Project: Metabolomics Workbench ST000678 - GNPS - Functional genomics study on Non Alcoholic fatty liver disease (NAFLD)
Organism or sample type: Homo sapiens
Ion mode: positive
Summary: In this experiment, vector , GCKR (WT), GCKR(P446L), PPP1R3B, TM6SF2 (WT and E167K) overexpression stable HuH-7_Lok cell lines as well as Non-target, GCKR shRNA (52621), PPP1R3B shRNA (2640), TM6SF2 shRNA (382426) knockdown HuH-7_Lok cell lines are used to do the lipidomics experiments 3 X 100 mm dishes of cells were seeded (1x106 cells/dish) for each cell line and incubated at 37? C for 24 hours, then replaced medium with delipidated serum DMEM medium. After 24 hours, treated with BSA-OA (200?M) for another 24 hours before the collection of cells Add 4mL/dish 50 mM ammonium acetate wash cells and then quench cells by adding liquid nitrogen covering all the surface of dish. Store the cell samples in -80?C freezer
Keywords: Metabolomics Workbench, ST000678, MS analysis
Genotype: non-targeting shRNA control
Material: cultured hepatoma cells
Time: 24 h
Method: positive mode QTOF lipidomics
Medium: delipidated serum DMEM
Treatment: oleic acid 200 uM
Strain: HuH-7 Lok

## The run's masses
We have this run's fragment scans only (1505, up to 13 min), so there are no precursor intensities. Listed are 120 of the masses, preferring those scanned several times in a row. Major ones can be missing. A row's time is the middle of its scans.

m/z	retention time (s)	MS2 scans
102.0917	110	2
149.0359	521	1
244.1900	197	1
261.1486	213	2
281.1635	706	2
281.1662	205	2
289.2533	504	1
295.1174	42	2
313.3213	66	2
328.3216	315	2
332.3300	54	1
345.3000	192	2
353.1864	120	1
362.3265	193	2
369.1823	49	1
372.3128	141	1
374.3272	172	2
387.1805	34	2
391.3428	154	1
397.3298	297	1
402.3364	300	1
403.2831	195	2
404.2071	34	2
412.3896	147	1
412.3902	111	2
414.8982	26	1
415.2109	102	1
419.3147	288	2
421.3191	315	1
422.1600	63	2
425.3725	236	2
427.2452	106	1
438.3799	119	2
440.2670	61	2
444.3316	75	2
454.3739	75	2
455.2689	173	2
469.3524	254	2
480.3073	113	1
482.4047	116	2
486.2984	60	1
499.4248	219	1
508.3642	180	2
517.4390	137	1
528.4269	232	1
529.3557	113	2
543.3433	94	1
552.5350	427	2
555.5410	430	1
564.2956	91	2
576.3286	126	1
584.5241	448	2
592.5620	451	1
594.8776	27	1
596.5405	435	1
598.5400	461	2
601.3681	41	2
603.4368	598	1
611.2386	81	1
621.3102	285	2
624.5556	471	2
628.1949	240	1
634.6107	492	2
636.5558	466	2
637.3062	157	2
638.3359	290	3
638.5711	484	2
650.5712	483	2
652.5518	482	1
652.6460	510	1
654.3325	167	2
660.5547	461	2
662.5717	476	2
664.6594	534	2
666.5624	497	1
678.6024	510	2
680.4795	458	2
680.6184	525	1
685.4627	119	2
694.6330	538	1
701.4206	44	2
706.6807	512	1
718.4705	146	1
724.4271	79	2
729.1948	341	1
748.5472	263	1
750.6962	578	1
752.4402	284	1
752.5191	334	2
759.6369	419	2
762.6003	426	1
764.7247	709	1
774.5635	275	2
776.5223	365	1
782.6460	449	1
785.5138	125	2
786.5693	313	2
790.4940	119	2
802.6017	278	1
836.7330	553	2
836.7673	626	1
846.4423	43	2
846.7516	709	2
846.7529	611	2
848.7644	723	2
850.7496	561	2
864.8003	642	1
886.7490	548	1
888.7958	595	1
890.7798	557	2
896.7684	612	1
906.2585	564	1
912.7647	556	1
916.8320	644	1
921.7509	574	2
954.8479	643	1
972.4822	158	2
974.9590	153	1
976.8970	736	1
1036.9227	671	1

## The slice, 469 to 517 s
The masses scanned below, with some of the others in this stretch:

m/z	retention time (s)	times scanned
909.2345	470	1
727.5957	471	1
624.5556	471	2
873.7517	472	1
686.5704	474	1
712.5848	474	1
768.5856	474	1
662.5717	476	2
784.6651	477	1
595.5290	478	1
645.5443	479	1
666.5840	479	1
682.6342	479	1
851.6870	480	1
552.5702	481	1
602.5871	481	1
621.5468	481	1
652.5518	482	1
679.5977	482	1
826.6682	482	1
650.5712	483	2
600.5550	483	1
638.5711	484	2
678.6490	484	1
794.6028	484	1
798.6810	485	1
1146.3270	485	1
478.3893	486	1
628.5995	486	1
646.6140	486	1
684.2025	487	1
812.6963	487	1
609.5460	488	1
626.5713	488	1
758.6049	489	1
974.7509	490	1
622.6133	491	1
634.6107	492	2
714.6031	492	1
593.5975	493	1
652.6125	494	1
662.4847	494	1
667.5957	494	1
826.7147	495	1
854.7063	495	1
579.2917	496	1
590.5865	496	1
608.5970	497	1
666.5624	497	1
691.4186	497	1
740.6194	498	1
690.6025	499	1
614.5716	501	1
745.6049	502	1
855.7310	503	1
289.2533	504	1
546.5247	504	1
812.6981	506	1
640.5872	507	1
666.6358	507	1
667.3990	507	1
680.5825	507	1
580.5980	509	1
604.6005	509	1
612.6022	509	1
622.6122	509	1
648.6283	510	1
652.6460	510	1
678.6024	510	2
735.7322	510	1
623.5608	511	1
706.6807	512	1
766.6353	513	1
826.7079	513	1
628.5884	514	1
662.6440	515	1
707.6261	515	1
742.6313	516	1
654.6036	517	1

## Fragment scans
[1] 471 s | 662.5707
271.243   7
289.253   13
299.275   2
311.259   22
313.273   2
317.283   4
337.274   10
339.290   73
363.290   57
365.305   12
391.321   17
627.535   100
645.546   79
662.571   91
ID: The fragments point to diacylglycerol: DG 18:1_20:3, C41H72O5, [M+NH4]+.
Annotated peaks:
271.243: C20H31+
289.253: C20H33O+
311.259: C19H35O3+
337.274: C21H37O3+
339.290: C21H39O3+
363.290: C23H39O3+
365.305: C23H41O3+
391.321: C25H43O3+
627.535: C41H71O4+
645.546: C41H73O5+
662.571: C41H76NO5+ precursor

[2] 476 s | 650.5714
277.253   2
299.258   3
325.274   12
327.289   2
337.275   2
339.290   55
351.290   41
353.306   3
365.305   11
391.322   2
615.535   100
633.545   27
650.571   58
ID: diacylglycerol; DG 18:1_19:2; C40H72O5; [M+NH4]+.
Annotated peaks:
325.274: C20H37O3+
339.290: C21H39O3+
351.290: C22H39O3+
365.305: C23H41O3+
615.535: C40H71O4+
633.545: C40H73O5+
650.571: C40H76NO5+ precursor

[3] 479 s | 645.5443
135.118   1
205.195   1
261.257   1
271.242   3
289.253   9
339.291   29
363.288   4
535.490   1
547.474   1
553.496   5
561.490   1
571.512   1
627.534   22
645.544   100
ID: Elutes with scan 1, and together they fit one molecule, C41H72O5, as [M+NH4]+ there and [M+H]+ here. The ion is then C41H73O5+.
Annotated peaks:
271.242: C20H31+
289.253: C20H33O+
339.291: C21H39O3+
363.288: C23H39O3+
553.496: C38H65O2+
627.534: C41H71O4+
645.544: C41H73O5+ precursor

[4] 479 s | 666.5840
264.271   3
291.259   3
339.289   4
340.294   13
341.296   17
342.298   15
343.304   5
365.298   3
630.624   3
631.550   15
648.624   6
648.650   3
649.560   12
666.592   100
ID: Losses from the precursor: NH3 to 649.560, H2O + NH3 to 631.550.

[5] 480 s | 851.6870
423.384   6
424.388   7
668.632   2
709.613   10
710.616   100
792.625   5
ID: A weak lead: SM 43:2;O2, C48H95N2O6P, [M+Na]+. The selected precursor is its M+2 isotope peak. (p = 0.53)

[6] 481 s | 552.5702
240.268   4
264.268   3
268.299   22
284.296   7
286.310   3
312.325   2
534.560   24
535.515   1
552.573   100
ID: Likely formula C36H73NO2 ([M+H]+, ion C36H74NO2+). (p = 0.98).
Annotated peaks:
240.268: C16H34N+
264.268: C18H34N+
268.299: C18H38N+
284.296: C18H38NO+
286.310: C18H40NO+
312.325: C20H42NO+
534.560: C36H72NO+
552.573: C36H74NO2+ precursor

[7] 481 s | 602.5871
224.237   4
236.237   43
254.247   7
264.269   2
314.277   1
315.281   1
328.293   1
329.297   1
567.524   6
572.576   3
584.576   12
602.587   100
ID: Ion formula C40H76NO2+; adduct and structure open. (p = 0.99). Likely class: Sphingolipids.
Annotated peaks:
224.237: C15H30N+
236.237: C16H30N+
254.247: C16H32NO+
264.269: C18H34N+
572.576: C39H74NO+
584.576: C40H74NO+
602.587: C40H76NO2+ precursor

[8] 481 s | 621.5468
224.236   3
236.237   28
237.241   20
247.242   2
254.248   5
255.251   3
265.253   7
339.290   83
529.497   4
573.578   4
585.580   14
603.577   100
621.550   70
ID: Ion formula C39H73O5+; adduct and structure open. Much of the strong signal is not assigned to this ion.

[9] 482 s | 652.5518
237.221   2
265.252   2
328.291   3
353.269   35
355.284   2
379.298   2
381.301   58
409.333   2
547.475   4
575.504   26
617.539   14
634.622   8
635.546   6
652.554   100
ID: Ion formula C39H74NO6+; adduct and structure open. (p = 0.92). Likely class: Glycerolipids.
Annotated peaks:
237.221: C16H29O+
353.269: C21H37O4+
381.301: C23H41O4+
575.504: C37H67O4+
617.539: C39H71NO4+•
635.546: C39H73NO5+•
652.554: C39H74NO6+ precursor

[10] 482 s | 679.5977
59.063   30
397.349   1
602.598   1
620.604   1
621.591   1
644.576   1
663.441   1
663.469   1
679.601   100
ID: Ion formula C41H79N2O5+; adduct and structure open. This ion alone may not settle the call.

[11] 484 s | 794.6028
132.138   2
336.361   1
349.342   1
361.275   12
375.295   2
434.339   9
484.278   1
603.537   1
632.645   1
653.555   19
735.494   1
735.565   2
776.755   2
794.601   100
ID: Best ion formula, uncertain: C46H85NO7P+. (p = 0.83). Likely class: Glycerophospholipids. A better scan would help confirm this.
Annotated peaks:
132.138: C7H18NO+
336.361: C23H46N+
361.275: C23H37O3+
603.537: C39H71O4+
653.555: C43H73O4+
735.565: C44H80O6P+
794.601: C46H85NO7P+ precursor

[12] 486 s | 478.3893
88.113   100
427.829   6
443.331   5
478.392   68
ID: Best ion formula, uncertain: C29H52NO4+. A better scan would help confirm this.

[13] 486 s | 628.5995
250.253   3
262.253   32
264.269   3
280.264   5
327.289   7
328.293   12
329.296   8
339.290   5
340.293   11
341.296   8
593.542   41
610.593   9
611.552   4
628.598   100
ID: Best ion formula, uncertain: C42H78NO2+. This ion alone may not settle the call.

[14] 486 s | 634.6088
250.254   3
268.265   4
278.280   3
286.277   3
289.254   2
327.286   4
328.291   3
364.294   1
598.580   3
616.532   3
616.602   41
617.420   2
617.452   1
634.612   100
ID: Probably Cer 41:2;O2, C41H79NO3, as [M+H]+. (p = 0.74).
Annotated peaks:
250.254: C17H32N+
268.265: C17H34NO+
289.254: C20H33O+
616.602: C41H78NO2+
634.612: C41H80NO3+ precursor

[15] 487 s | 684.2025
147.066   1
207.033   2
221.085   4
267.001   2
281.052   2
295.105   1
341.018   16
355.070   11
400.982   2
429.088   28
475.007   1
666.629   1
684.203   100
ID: Likely siloxane background ion. (p = 0.95)

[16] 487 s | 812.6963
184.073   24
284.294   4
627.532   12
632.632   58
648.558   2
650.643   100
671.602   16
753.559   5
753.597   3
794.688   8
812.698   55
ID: Likely formula C48H93NO8 ([M+H]+, ion C48H94NO8+). (p = 0.96). Likely class: Sphingolipids.
Annotated peaks:
632.632: C42H82NO2+
650.643: C42H84NO3+
794.688: C48H92NO7+
812.698: C48H94NO8+ precursor

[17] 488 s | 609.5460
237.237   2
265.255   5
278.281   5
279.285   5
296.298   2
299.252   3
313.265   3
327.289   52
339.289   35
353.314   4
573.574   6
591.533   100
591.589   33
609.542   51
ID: Best ion formula, uncertain: C38H73O5+. A better scan would help confirm this. (p = 0.62).
Annotated peaks:
327.289: C20H39O3+
339.289: C21H39O3+
591.533: C38H71O4+
609.542: C38H73O5+ precursor

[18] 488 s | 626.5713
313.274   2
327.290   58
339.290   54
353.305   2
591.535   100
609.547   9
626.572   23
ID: Lipid: DG 17:0_18:1 (C38H72O5, [M+NH4]+).
Annotated peaks:
327.290: C20H39O3+
339.290: C21H39O3+
591.535: C38H71O4+
609.547: C38H73O5+
626.572: C38H76NO5+ precursor

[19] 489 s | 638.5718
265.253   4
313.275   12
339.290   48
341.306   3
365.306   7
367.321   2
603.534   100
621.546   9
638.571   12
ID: DG 18:1_18:1, C39H72O5, [M+NH4]+; diacylglycerol by its class-specific fragments.
Annotated peaks:
313.275: C19H37O3+
339.290: C21H39O3+
365.306: C23H41O3+
603.534: C39H71O4+
621.546: C39H73O5+
638.571: C39H76NO5+ precursor

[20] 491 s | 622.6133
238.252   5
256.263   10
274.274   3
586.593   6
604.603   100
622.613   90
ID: A weak lead: Cer 40:1;O2, C40H79NO3, [M+H]+. (p = 0.58).
Annotated peaks:
238.252: C16H32N+
256.263: C16H34NO+
586.593: C40H76NO+
604.603: C40H78NO2+
622.613: C40H80NO3+ precursor

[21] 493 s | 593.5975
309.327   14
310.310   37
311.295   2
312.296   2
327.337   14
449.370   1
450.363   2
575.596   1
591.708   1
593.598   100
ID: Best ion formula, uncertain: C38H77N2O2+. A better scan would help confirm this. (p = 0.71).
Annotated peaks:
309.327: C20H41N2+
310.310: C20H40NO+
311.295: C20H39O2+
327.337: C20H43N2O+
593.598: C38H77N2O2+ precursor
Possible structures for C38H76N2O2 [M+H]+ (probability):
24% CCCCCCCCCCCCCCCCCC(=O)NCCNC(=O)CCCCCCCCCCCCCCCCC
10% CC(C)CCCCCCCCCCCCCCC(=O)NCCNC(=O)CCCCCCCCCCCCCCC(C)C
66% something else

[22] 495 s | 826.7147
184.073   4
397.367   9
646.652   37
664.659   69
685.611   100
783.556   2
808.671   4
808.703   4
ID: Best ion formula, uncertain: C49H96NO8+. (p = 0.87).
Annotated peaks:
397.367: C25H49O3+
646.652: C43H84NO2+
664.659: C43H86NO3+
808.703: C49H94NO7+

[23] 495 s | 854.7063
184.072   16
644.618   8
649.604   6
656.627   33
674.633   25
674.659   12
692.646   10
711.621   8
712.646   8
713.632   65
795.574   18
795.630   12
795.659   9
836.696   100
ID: Best ion formula, uncertain: C50H96NO9+. (p = 0.74). Likely class: Sphingolipids.
Annotated peaks:
644.618: C39H82NO5+
674.633: C40H84NO6+
674.659: C48H84N+
712.646: C43H86NO6+
713.632: C43H85O7+
795.630: C47H87O9+
836.696: C50H94NO8+

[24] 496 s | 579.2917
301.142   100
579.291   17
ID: Best ion formula, uncertain: C32H44NaO8+. (p = 0.59)

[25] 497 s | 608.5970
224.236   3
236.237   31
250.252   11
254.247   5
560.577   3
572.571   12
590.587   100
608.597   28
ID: A weak lead: Cer 39:1;O2, C39H77NO3, [M+H]+. (p = 0.62).
Annotated peaks:
236.237: C16H30N+
250.252: C17H32N+
254.247: C16H32NO+
590.587: C39H76NO2+
608.597: C39H78NO3+ precursor

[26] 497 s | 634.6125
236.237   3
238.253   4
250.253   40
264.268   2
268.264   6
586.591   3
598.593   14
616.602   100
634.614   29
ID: Likely formula C41H79NO3 ([M+H]+, ion C41H80NO3+). (p = 0.99). Likely class: Sphingolipids.
Annotated peaks:
250.253: C17H32N+
268.264: C17H34NO+
598.593: C41H76NO+
616.602: C41H78NO2+
634.614: C41H80NO3+ precursor

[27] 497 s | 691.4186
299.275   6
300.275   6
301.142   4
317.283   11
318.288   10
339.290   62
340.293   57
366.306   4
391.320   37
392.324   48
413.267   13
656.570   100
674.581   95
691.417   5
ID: Best ion formula, uncertain: C40H60NaO8+. A better scan would help confirm this.

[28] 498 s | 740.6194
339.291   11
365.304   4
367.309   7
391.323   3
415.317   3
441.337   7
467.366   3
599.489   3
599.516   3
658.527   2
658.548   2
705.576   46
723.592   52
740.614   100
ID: Best ion formula, uncertain: C47H82NO5+.
Annotated peaks:
339.291: C21H39O3+
365.304: C23H41O3+
441.337: C29H45O3+
723.592: C47H79O5+
740.614: C47H82NO5+ precursor

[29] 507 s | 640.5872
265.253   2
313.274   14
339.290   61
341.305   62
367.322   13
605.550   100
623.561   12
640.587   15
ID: Level 3: DG 18:0_18:1 | C39H74O5 | [M+NH4]+.
Annotated peaks:
313.274: C19H37O3+
339.290: C21H39O3+
341.305: C21H41O3+
367.322: C23H43O3+
605.550: C39H73O4+
623.561: C39H75O5+
640.587: C39H78NO5+ precursor

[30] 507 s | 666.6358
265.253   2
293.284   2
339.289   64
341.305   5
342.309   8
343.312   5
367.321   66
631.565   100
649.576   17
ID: Ion formula C42H84NO4+; adduct and structure open. (p = 0.96).
Annotated peaks:
339.289: C21H39O3+
341.305: C21H41O3+
367.321: C23H43O3+

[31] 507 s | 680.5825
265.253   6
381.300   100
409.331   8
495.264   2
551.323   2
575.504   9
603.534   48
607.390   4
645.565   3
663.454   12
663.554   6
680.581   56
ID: Best ion formula, uncertain: C41H78NO6+.
Annotated peaks:
265.253: C18H33O+
381.300: C23H41O4+
409.331: C25H45O4+
575.504: C37H67O4+
603.534: C39H71O4+
663.554: C41H75O6+
680.581: C41H78NO6+ precursor

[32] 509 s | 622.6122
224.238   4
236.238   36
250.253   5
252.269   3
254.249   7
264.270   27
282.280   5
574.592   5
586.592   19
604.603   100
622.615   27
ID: A weak lead: Cer 40:1;O2, C40H79NO3, [M+H]+. (p = 0.56).
Annotated peaks:
236.238: C16H30N+
250.253: C17H32N+
254.249: C16H32NO+
264.270: C18H34N+
282.280: C18H36NO+
574.592: C39H76NO+
586.592: C40H76NO+
604.603: C40H78NO2+
622.615: C40H80NO3+ precursor

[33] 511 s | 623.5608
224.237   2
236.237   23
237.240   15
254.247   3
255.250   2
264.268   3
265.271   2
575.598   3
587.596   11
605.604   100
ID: Elutes with scan 29, and together they fit one molecule, C39H74O5, as [M+NH4]+ there and [M+H]+ here. The ion is then C39H75O5+.

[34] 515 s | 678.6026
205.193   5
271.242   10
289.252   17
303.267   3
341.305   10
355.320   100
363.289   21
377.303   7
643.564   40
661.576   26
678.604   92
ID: The fragments point to diacylglycerol: DG 19:0_20:3, C42H76O5, [M+NH4]+.
Annotated peaks:
271.242: C20H31+
289.252: C20H33O+
341.305: C21H41O3+
355.320: C22H43O3+
363.289: C23H39O3+
377.303: C24H41O3+
643.564: C42H75O4+
661.576: C42H77O5+
678.604: C42H80NO5+ precursor

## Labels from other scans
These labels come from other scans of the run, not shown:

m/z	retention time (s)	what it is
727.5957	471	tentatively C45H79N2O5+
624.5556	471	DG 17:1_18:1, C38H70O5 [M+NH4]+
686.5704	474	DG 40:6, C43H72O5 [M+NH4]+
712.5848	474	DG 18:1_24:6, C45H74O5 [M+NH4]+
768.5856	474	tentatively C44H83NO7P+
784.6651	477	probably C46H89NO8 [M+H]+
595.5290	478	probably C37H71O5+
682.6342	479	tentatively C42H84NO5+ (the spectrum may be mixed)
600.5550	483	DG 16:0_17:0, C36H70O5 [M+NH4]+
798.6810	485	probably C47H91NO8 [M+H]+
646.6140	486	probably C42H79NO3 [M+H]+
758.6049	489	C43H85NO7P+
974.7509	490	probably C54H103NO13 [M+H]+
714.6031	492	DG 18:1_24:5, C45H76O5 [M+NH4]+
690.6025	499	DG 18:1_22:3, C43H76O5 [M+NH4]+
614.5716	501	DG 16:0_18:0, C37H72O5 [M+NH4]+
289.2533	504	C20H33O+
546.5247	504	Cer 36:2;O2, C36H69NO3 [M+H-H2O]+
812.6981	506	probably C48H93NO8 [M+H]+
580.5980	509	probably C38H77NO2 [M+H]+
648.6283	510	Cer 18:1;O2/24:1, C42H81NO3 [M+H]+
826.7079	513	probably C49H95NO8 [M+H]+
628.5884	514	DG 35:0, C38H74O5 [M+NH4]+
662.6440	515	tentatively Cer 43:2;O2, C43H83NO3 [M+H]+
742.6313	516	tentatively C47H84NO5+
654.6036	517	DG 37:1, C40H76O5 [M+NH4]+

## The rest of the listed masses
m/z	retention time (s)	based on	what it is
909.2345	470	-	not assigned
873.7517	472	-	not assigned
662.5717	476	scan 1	DG 18:1_20:3, C41H72O5 [M+NH4]+
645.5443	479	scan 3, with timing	probably [M+H]+ of the molecule that gives 662.5717 (DG 18:1_20:3)
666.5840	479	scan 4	not assigned
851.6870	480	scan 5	perhaps an isotope peak of C48H95N2NaO6P+
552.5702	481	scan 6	probably C36H73NO2 [M+H]+
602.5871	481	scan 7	C40H76NO2+
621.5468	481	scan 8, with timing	probably [M+H]+ of the molecule that gives 638.5711 (DG 18:1_18:1)
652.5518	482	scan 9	C39H74NO6+
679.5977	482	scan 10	probably C41H79N2O5+
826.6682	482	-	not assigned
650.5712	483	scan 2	DG 18:1_19:2, C40H72O5 [M+NH4]+
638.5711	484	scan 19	DG 18:1_18:1, C39H72O5 [M+NH4]+
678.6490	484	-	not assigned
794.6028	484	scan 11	tentatively C46H85NO7P+
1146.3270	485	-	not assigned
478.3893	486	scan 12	tentatively C29H52NO4+
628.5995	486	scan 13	tentatively C42H78NO2+
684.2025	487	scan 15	probably a siloxane background ion
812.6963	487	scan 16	probably C48H93NO8 [M+H]+
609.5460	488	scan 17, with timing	probably [M+H]+ of the molecule that gives 626.5713 (DG 17:0_18:1)
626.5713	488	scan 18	DG 17:0_18:1, C38H72O5 [M+NH4]+
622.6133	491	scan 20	tentatively Cer 40:1;O2, C40H79NO3 [M+H]+
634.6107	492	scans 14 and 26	likely Cer 41:2;O2, C41H79NO3 [M+H]+
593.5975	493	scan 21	tentatively C38H77N2O2+
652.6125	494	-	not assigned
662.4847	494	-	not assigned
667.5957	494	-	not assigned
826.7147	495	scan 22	tentatively C49H96NO8+
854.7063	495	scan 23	tentatively C50H96NO9+
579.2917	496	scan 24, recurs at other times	tentatively C32H44NaO8+ (perhaps background, or a peak's tail)
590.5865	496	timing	probably [M+H-H2O]+ of the molecule that gives 608.5970 (tentatively Cer 39:1;O2)
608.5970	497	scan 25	tentatively Cer 39:1;O2, C39H77NO3 [M+H]+
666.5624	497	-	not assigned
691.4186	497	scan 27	tentatively C40H60NaO8+
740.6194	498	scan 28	tentatively C47H82NO5+
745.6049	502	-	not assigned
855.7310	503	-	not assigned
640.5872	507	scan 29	DG 18:0_18:1, C39H74O5 [M+NH4]+
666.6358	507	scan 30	C42H84NO4+
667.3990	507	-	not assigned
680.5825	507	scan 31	tentatively C41H78NO6+
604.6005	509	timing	probably [M+H-H2O]+ of the molecule that gives 622.6122 (tentatively Cer 40:1;O2)
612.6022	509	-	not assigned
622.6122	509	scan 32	tentatively Cer 40:1;O2, C40H79NO3 [M+H]+
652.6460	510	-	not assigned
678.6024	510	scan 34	DG 19:0_20:3, C42H76O5 [M+NH4]+
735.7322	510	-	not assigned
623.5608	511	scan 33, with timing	probably [M+H]+ of the molecule that gives 640.5872 (DG 18:0_18:1)
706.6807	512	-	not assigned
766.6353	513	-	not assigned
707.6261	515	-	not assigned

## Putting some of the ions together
- At 476 s, 2 masses probably come from one molecule, DG 18:1_20:3 (C41H72O5): 662.5717 [M+NH4]+ and 645.5443 [M+H]+.
- At 484 s, 2 masses probably come from one molecule, DG 18:1_18:1 (C39H72O5): 638.5711 [M+NH4]+ and 621.5468 [M+H]+.
- At 488 s, 2 masses probably come from one molecule, DG 17:0_18:1 (C38H72O5): 626.5713 [M+NH4]+ and 609.5460 [M+H]+.
- At 497 s, 2 masses probably come from one molecule, tentatively Cer 39:1;O2 (C39H77NO3): 608.5970 [M+H]+ and 590.5865 [M+H-H2O]+.
- At 507 s, 2 masses probably come from one molecule, DG 18:0_18:1 (C39H74O5): 640.5872 [M+NH4]+ and 623.5608 [M+H]+.
- At 509 s, 2 masses probably come from one molecule, tentatively Cer 40:1;O2 (C40H79NO3): 622.6122 [M+H]+ and 604.6005 [M+H-H2O]+.